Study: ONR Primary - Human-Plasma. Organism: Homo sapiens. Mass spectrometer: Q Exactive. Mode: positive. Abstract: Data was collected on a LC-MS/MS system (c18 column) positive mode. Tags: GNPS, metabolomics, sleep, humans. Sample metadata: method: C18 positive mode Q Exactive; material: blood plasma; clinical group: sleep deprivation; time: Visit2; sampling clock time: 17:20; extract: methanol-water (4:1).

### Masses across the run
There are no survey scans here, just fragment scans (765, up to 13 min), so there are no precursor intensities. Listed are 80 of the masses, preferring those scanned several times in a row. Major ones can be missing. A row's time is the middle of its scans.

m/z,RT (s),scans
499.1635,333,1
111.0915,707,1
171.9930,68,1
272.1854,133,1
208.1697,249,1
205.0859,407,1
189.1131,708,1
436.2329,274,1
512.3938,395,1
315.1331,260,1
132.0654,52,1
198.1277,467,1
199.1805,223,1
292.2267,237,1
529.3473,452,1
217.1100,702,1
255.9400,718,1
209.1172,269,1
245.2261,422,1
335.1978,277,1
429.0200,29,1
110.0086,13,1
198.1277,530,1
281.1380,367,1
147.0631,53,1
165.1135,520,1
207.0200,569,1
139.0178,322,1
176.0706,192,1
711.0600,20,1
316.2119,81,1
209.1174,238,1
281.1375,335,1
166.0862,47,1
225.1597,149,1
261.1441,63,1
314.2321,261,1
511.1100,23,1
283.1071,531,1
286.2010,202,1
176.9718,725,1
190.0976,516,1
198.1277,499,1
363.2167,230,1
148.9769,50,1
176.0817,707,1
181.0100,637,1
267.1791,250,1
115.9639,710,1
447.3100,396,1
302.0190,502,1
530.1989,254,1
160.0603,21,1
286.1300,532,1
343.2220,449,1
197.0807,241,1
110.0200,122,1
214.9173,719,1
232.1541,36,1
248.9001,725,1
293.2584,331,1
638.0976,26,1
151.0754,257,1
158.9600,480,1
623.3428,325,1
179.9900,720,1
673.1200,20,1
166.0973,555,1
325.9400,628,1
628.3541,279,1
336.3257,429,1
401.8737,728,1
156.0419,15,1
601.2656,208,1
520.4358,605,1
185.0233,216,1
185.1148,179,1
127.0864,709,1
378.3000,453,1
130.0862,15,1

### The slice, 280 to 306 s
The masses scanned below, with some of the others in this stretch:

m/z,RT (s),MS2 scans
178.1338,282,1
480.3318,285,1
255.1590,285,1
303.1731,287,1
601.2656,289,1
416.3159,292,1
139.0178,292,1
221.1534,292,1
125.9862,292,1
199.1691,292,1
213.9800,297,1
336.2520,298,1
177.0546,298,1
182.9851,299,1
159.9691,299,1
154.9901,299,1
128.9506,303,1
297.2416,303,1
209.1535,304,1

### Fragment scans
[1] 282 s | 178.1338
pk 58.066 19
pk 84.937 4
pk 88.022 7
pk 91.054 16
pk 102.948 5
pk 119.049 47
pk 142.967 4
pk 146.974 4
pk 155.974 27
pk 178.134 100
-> Best ion formula, uncertain: C10H16N3+. The call may need more than this one scan.

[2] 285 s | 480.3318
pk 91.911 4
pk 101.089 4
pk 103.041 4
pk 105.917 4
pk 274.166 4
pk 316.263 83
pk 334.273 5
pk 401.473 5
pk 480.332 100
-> Best ion formula, uncertain: C27H46NO6+. (p = 0.80).
Peaks: 316.263: C21H34NO+; 334.273: C21H36NO2+; 480.332: C27H46NO6+ (precursor)

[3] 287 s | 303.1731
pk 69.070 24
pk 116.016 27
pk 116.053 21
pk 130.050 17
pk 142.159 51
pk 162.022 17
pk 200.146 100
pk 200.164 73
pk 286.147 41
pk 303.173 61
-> [M+H]+ of C14H26N2O3S; probably 2-[(2-octyl-1,3-thiazolidine-4-carbonyl)amino]acetic acid, CCCCCCCCC1NC(C(=O)NCC(=O)O)CS1 or a near isomer. (p = 0.72). Likely class: Carboxylic acids and derivatives.
Peaks: 69.070: C5H9+; 116.016: C4H6NOS+; 116.053: C5H10NS+; 130.050: C5H8NO3+; 142.159: C9H20N+; 162.022: C5H8NO3S+; 200.146: C11H22NS+; 200.164: C11H22NO2+; 286.147: C14H24NO3S+ (NH3 lost); 303.173: C14H27N2O3S+ (precursor)

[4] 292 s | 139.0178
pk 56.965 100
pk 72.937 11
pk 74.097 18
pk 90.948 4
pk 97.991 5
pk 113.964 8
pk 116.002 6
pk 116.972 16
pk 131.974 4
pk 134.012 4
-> Reads as inorganic or metal-containing ion. (p = 0.80)

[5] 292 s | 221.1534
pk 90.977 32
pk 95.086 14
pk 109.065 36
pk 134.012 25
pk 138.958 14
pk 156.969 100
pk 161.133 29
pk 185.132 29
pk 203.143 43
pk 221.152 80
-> Composition C14H21O2+; not identified further. (p = 0.99).
Peaks: 95.086: C7H11+; 109.065: C7H9O+; 161.133: C12H17+ (C2H4O2 lost); 185.132: C14H17+ (2 H2O lost); 203.143: C14H19O+ (H2O lost); 221.152: C14H21O2+ (precursor)
Possible structures for C14H20O2 [M+H]+ (probability): 0.06 CC1=CC2OC3CCC(C)(C2CC1)C31CO1; 0.03 O=C1C2CC3CCCCC3(O2)C12CCCC2; 0.03 tricyclo[6.6.0.01,5]tetradecane-6,14-dione, O=C1CC2CCCCCC(=O)C23CCCC13; 0.88 other

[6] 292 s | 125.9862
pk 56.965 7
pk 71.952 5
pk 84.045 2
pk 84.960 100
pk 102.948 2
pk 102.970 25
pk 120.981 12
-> Likely calcium adduct ion: CaC3H4NO2+. (p = 0.65)

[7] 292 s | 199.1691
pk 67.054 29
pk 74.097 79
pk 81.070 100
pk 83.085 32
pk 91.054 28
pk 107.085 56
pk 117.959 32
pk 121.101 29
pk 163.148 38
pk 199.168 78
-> Precursor loses 2 H2O to 163.148. Low-mass fragments fit 83.085 C6H11+, 81.070 C6H9+, 67.054 C5H7+.

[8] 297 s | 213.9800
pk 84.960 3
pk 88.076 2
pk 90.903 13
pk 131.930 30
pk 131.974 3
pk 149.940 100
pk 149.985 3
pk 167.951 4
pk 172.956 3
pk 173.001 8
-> Reads as inorganic or metal-containing ion. (p = 0.80)

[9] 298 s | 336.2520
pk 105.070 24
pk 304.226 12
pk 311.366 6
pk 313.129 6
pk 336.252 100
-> Best ion formula, uncertain: C20H34NO3+. This scan alone may not settle the call. (p = 0.85).
Peaks: 105.070: C8H9+; 304.226: C19H30NO2+ (CH4O lost); 336.252: C20H34NO3+ (precursor)

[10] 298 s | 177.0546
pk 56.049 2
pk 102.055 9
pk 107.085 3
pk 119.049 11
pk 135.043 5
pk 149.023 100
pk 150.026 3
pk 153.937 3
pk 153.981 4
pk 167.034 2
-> [M+H-H2O]+ of C10H10O4, probably Monoethyl phthalate, CCOC(=O)c1ccccc1C(=O)O. (p = 0.73).
Peaks: 119.049: C8H7O+ (C2H2O2 lost); 135.043: C8H7O2+ (C2H2O lost); 149.023: C8H5O3+ (C2H4 lost)
Possible structures for C10H10O4 [M+H-H2O]+ (probability): 0.73 Monoethyl phthalate, CCOC(=O)c1ccccc1C(=O)O; 0.27 other

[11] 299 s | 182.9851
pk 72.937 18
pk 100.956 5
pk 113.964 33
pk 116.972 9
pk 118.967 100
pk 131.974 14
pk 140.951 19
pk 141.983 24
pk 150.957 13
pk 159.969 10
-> Reads as inorganic or metal-containing ion. (p = 0.80)

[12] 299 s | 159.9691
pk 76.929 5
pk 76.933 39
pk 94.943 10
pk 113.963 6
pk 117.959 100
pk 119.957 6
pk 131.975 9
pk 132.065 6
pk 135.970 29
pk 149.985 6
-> Reads as inorganic or metal-containing ion. (p = 0.80)

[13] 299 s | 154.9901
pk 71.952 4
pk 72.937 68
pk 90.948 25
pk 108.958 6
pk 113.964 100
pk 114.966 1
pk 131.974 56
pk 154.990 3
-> Reads as inorganic or metal-containing ion. (p = 0.80)

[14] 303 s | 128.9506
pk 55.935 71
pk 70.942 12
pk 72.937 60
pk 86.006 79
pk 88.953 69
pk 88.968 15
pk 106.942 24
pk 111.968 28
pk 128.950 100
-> Likely iron adduct ion: FeC2H3NO2+. (p = 0.97)

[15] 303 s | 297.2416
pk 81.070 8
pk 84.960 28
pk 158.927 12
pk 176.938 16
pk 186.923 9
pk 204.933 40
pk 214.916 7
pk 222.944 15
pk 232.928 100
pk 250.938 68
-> Reads as inorganic or metal-containing ion. (p = 0.80)

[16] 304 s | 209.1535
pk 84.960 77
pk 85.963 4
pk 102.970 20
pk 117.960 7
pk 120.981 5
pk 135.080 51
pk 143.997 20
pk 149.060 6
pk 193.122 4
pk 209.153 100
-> Best ion formula, uncertain: C13H21O2+. This scan alone may not settle the call.

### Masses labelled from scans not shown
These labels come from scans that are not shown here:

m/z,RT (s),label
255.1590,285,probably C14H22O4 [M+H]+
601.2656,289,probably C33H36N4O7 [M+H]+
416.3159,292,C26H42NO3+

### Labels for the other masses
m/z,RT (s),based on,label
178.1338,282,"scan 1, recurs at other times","tentatively C10H16N3+ (perhaps background, or a peak's tail)"
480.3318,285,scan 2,tentatively C27H46NO6+
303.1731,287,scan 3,"likely 2-[(2-octyl-1,3-thiazolidine-4-carbonyl)amino]acetic acid or an isomer, C14H26N2O3S [M+H]+"
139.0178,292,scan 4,probably an inorganic or metal-containing ion
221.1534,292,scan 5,C14H21O2+
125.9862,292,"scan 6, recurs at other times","probably a calcium adduct ion (perhaps background, or a peak's tail)"
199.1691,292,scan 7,no label
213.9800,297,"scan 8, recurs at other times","probably an inorganic or metal-containing ion (perhaps background, or a peak's tail)"
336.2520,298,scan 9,tentatively C20H34NO3+
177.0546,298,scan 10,"likely Monoethyl phthalate, C10H10O4 [M+H-H2O]+, usually a lab contaminant"
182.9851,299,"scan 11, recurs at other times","probably an inorganic or metal-containing ion (perhaps background, or a peak's tail)"
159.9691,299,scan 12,probably an inorganic or metal-containing ion
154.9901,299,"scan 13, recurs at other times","probably an inorganic or metal-containing ion (perhaps background, or a peak's tail)"
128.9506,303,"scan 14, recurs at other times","probably an iron adduct ion (perhaps background, or a peak's tail)"
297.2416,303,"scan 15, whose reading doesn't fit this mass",no label
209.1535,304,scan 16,tentatively C13H21O2+